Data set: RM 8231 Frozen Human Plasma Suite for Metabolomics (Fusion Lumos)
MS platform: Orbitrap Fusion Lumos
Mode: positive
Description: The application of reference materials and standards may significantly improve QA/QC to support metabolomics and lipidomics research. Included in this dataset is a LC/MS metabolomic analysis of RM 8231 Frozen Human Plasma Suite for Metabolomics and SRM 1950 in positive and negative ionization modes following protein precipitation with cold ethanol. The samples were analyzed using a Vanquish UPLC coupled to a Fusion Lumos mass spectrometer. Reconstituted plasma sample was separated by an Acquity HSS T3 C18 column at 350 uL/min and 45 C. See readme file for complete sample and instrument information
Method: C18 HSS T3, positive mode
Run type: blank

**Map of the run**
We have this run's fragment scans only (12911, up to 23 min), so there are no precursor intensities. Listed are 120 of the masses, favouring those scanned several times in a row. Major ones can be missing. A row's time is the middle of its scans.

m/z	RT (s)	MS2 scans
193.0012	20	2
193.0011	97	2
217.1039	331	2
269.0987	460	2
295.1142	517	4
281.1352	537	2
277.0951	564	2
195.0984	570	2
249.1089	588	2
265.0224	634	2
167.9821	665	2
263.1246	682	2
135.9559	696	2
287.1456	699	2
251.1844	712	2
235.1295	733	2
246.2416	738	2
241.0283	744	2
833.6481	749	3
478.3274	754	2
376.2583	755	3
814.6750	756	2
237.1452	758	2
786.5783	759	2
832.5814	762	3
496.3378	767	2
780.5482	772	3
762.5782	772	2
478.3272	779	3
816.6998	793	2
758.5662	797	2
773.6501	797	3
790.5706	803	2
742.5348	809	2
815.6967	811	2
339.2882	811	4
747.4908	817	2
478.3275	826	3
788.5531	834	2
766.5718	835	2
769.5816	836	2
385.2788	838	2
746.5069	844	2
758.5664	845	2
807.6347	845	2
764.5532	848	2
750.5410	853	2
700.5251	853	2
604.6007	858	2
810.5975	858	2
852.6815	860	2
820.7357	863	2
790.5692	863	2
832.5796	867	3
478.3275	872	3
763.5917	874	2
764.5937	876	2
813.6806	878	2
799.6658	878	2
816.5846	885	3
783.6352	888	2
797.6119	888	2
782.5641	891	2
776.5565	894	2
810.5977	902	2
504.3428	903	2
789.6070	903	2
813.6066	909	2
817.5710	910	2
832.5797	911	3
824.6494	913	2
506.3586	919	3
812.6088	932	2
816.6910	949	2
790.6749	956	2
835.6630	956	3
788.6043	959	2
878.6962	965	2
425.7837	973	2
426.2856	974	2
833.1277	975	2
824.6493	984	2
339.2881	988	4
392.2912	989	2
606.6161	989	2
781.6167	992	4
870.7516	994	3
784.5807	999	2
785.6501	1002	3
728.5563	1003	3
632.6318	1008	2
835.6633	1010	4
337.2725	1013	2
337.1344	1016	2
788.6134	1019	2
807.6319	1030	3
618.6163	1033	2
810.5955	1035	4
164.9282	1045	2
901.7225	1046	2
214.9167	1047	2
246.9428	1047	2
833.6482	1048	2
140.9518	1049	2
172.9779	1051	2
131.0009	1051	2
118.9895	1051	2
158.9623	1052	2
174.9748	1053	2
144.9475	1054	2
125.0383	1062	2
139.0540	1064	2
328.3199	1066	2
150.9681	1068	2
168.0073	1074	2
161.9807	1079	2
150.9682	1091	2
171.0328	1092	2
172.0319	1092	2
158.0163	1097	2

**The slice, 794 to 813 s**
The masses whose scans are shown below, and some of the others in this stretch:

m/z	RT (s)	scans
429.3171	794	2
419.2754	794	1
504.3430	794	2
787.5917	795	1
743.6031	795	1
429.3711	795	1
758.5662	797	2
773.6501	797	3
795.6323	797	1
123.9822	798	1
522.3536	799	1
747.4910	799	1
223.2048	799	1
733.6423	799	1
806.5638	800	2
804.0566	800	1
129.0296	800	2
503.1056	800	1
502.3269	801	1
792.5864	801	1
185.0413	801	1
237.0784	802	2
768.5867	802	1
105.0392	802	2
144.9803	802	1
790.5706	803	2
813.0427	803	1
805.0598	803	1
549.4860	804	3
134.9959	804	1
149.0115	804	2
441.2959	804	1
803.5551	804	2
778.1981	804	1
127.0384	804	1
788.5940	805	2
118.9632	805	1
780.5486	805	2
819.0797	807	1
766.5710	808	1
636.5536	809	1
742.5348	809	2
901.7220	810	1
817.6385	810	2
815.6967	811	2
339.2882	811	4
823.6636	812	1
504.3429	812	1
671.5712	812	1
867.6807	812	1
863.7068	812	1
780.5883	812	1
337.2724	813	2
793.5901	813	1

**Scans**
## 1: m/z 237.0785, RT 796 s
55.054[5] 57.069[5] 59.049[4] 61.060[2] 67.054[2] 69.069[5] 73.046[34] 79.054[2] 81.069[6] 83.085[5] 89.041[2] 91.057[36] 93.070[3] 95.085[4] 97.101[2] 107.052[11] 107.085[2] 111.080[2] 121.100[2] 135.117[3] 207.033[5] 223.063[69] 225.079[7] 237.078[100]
Reads as siloxane background ion. Confidence 0.95.

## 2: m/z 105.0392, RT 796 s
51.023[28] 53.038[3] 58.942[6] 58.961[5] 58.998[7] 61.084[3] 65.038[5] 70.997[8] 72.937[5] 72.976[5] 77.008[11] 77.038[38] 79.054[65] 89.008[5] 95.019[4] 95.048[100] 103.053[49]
Precursor loses C2H4 to 77.008.

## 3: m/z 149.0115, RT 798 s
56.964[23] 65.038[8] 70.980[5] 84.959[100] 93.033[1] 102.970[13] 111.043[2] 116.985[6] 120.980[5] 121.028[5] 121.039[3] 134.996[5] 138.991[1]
Likely calcium adduct ion: CaC3H9O4+. A better scan would help confirm this. Confidence 0.94.

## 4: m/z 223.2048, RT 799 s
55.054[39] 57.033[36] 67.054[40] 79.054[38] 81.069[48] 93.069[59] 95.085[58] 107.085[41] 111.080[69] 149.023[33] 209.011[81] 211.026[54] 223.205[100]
C15H27O+; most likely C15H26O as [M+H]+. No structure assigned. Confidence 0.91.
Annotated peaks:
m/z 55.054 C4H7+
m/z 57.033 C3H5O+
m/z 67.054 C5H7+
m/z 79.054 C6H7+
m/z 81.069 C6H9+
m/z 93.069 C7H9+
m/z 95.085 C7H11+
m/z 107.085 C8H11+
m/z 111.080 C7H11O+
m/z 223.205 C15H27O+ (precursor)

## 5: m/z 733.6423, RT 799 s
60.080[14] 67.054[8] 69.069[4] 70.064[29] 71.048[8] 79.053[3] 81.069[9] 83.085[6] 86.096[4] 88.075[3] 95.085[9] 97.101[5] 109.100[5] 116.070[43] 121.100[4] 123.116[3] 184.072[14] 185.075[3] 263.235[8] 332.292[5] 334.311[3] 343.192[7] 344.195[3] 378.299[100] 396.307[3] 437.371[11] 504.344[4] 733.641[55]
Tentative composition C45H85N2O5+. Confidence 0.56.
Annotated peaks:
m/z 60.080 C3H10N+
m/z 67.054 C5H7+
m/z 70.064 C4H8N+
m/z 71.048 C4H7O+
m/z 81.069 C6H9+
m/z 83.085 C6H11+
m/z 95.085 C7H11+
m/z 97.101 C7H13+
m/z 109.100 C8H13+
m/z 116.070 C5H10NO2+
m/z 263.235 C18H31O+
m/z 332.292 C22H38NO+
m/z 378.299 C23H40NO3+
m/z 437.371 C26H49N2O3+
m/z 733.641 C45H85N2O5+ (precursor)

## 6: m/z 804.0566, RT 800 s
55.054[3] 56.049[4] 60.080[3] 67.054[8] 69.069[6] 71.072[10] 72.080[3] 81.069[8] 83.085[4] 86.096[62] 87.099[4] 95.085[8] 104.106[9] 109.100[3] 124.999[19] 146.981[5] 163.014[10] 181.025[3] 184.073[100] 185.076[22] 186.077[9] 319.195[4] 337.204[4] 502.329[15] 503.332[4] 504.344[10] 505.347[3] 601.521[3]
Fragments with one fitting formula: 104.106 C5H14NO+, 95.085 C7H11+, 86.096 C5H12N+, 81.069 C6H9+, 69.069 C5H9+, 67.054 C5H7+.

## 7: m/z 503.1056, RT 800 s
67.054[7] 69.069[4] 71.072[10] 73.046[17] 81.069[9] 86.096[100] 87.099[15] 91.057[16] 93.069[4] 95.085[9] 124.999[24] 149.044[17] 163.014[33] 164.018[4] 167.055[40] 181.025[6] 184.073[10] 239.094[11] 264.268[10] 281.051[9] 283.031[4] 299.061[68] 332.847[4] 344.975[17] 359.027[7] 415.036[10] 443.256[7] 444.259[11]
Reads as metal adduct ion. Confidence 0.77.

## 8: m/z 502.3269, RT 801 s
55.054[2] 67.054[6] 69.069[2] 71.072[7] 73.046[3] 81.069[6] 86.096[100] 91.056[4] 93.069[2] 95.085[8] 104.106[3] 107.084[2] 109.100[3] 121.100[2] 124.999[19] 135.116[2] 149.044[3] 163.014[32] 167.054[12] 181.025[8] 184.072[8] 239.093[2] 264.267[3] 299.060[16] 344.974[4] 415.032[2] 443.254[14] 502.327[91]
C26H49NO6P+; most likely C26H48NO6P as [M+H]+. No structure assigned. Confidence 0.71.
Annotated peaks:
m/z 67.054 C5H7+
m/z 81.069 C6H9+
m/z 86.096 C5H12N+
m/z 95.085 C7H11+
m/z 124.999 C2H6O4P+
m/z 163.014 C5H8O4P+
m/z 181.025 C5H10O5P+
m/z 184.072 C5H15NO4P+
m/z 502.327 C26H49NO6P+ (precursor)

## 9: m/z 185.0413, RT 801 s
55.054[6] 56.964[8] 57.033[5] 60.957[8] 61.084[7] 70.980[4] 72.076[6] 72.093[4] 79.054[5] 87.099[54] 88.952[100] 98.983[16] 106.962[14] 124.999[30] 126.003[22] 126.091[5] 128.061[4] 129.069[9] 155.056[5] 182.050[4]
Fragments with one fitting formula: 57.033 C3H5O+, 55.054 C4H7+.

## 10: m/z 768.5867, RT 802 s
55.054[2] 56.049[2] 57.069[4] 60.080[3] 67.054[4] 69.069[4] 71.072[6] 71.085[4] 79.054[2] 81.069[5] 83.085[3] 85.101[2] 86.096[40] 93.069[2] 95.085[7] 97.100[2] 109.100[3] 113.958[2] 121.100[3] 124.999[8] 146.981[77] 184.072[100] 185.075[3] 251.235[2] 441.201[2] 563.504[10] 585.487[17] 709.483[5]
Tentative composition C44H83NO7P+. Confidence 0.85. Likely class: Glycerophospholipids.
Annotated peaks:
m/z 81.069 C6H9+
m/z 86.096 C5H12N+
m/z 95.085 C7H11+
m/z 124.999 C2H6O4P+
m/z 184.072 C5H15NO4P+
m/z 585.487 C41H63NO+•

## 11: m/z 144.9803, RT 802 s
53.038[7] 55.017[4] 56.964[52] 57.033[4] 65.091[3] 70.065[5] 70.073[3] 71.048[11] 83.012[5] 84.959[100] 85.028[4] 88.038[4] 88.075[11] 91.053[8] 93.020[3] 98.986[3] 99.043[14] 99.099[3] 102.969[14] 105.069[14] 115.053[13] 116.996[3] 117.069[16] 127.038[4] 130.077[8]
Precursor loses C2H2O to 102.969, C2H4O2 to 84.959.

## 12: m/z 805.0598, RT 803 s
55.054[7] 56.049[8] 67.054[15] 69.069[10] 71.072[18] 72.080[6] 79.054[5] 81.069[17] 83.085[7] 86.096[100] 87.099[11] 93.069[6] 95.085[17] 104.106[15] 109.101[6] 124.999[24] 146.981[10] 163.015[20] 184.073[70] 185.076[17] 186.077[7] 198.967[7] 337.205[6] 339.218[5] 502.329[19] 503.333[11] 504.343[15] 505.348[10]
Fragments with one fitting formula: 109.101 C8H13+, 104.106 C5H14NO+, 95.085 C7H11+, 93.069 C7H9+, 86.096 C5H12N+, 83.085 C6H11+, 81.069 C6H9+, 72.080 C4H10N+, 69.069 C5H9+, 67.054 C5H7+, 56.049 C3H6N+, 55.054 C4H7+.

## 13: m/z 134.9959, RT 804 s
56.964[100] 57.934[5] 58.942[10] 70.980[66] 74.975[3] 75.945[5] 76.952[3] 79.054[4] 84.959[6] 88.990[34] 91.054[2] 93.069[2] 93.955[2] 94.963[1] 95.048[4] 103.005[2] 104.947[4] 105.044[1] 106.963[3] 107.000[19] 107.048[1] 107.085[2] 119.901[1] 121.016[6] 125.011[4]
Likely calcium adduct ion: CaC2H7O4+. Confidence 0.93.

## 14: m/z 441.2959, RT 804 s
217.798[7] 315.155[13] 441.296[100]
C26H42NaO4+; most likely C26H42O4 as [M+Na]+. No structure assigned. A better scan would help confirm this. Confidence 0.80.
Annotated peaks:
m/z 315.155 C17H24NaO4+
m/z 441.296 C26H42NaO4+ (precursor)

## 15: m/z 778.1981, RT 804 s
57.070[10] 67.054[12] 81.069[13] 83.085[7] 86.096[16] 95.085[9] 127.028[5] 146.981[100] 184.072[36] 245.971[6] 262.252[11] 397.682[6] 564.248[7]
Fragments with one fitting formula: 95.085 C7H11+, 86.096 C5H12N+, 83.085 C6H11+, 81.069 C6H9+, 67.054 C5H7+, 57.070 C4H9+.

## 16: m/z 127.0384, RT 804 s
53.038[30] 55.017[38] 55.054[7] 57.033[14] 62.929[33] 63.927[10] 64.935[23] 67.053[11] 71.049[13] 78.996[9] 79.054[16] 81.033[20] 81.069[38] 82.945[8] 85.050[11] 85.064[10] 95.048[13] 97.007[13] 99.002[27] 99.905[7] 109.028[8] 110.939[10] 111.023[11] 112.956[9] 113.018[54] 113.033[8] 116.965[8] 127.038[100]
Composition C6H7O3+; not identified further.

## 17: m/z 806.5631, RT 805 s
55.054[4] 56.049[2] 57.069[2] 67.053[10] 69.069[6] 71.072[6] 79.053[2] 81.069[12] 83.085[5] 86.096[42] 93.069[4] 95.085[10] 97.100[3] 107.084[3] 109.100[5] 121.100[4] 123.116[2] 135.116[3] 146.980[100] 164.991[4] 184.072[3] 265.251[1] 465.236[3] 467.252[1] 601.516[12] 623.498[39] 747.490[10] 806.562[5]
C44H82NNaO8P+; most likely C44H82NO8P as [M+Na]+. No structure assigned. Confidence 0.83.
Annotated peaks:
m/z 67.053 C5H7+
m/z 69.069 C5H9+
m/z 81.069 C6H9+
m/z 83.085 C6H11+
m/z 86.096 C5H12N+
m/z 93.069 C7H9+
m/z 95.085 C7H11+
m/z 109.100 C8H13+
m/z 121.100 C9H13+
m/z 146.980 C2H5NaO4P+
m/z 601.516 C39H69O4+
m/z 747.490 C41H73NaO8P+ (loss of C3H9N)
m/z 806.562 C44H82NNaO8P+ (precursor)

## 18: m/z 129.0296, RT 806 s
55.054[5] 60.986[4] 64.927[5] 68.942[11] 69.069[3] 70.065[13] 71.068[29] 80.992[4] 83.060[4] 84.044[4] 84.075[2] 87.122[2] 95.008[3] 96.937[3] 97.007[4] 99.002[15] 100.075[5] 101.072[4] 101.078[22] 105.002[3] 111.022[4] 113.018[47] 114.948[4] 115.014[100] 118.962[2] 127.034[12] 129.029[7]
Likely magnesium adduct ion: MgC6H5N2+. Confidence 0.91.

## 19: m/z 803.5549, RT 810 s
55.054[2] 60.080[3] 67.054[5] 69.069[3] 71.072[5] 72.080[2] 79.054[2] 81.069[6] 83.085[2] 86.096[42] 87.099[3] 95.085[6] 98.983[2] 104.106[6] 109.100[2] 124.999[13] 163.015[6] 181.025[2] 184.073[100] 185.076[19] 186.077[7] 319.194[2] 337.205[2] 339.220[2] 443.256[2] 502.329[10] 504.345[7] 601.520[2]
Fragments with one fitting formula: 104.106 C5H14NO+, 95.085 C7H11+, 86.096 C5H12N+, 81.069 C6H9+, 67.054 C5H7+.

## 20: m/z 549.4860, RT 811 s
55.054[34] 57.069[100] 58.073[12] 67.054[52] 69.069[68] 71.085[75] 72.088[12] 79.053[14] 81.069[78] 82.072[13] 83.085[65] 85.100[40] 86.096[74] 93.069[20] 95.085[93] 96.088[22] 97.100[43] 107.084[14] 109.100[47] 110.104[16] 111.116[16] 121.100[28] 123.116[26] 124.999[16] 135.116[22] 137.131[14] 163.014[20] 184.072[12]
Fragments with one fitting formula: 137.131 C10H17+, 135.116 C10H15+, 123.116 C9H15+, 121.100 C9H13+, 111.116 C8H15+, 109.100 C8H13+, 107.084 C8H11+, 97.100 C7H13+, 95.085 C7H11+, 93.069 C7H9+, 86.096 C5H12N+, 85.100 C6H13+, 83.085 C6H11+, 81.069 C6H9+, 79.053 C6H7+, 71.085 C5H11+, 69.069 C5H9+, 67.054 C5H7+, 57.069 C4H9+, 55.054 C4H7+.

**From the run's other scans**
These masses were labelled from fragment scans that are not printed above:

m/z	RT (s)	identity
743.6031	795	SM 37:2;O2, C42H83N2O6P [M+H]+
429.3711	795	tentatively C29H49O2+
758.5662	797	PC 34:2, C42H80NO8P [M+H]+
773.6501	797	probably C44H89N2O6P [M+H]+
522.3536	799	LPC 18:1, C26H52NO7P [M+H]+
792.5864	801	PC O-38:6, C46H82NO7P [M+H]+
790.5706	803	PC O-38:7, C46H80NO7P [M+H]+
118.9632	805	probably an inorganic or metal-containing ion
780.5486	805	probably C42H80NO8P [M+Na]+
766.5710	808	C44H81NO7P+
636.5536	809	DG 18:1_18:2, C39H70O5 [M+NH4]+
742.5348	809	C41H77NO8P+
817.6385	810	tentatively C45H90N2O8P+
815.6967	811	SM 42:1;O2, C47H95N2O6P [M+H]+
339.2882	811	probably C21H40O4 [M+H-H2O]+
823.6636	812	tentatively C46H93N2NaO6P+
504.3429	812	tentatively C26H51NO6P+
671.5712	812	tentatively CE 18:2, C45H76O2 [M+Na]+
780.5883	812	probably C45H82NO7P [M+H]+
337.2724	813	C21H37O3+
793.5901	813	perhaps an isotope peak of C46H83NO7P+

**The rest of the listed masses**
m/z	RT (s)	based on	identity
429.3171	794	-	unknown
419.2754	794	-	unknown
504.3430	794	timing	probably [M+H-H2O]+ of the molecule that gives 522.3536 (LPC 18:1)
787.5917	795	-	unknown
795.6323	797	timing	probably [M+Na]+ of the molecule that gives 773.6501 (C44H89N2O6P)
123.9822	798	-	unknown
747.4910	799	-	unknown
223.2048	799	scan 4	probably C15H26O [M+H]+
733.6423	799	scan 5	tentatively C45H85N2O5+
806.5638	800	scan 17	probably C44H82NO8P [M+Na]+
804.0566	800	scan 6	unknown
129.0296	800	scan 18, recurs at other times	probably a magnesium adduct ion (perhaps background, or a peak's tail)
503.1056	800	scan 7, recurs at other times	probably a metal adduct ion (perhaps background, or a peak's tail)
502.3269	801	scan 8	probably C26H48NO6P [M+H]+
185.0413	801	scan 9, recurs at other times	unknown (perhaps background, or a peak's tail)
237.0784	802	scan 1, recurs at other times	probably a siloxane background ion (perhaps background, or a peak's tail)
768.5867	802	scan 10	tentatively C44H83NO7P+
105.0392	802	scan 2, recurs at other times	unknown (perhaps background, or a peak's tail)
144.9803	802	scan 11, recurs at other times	unknown (perhaps background, or a peak's tail)
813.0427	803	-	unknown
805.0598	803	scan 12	unknown
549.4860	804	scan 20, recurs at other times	unknown (perhaps background, or a peak's tail)
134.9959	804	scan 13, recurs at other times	probably a calcium adduct ion (perhaps background, or a peak's tail)
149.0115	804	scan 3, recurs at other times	probably a calcium adduct ion (perhaps background, or a peak's tail)
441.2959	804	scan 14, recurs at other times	probably C26H42O4 [M+Na]+ (perhaps background, or a peak's tail)
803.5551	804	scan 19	unknown
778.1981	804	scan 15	unknown
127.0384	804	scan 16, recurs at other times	probably C6H7O3+ (perhaps background, or a peak's tail)
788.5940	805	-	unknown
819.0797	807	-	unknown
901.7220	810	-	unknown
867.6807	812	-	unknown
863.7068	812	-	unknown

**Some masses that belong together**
- At 797 s, 2 masses probably come from one molecule, C44H89N2O6P: 773.6501 [M+H]+ and 795.6323 [M+Na]+.
- At 799 s, 2 masses probably come from one molecule, LPC 18:1 (C26H52NO7P): 522.3536 [M+H]+ and 504.3430 [M+H-H2O]+.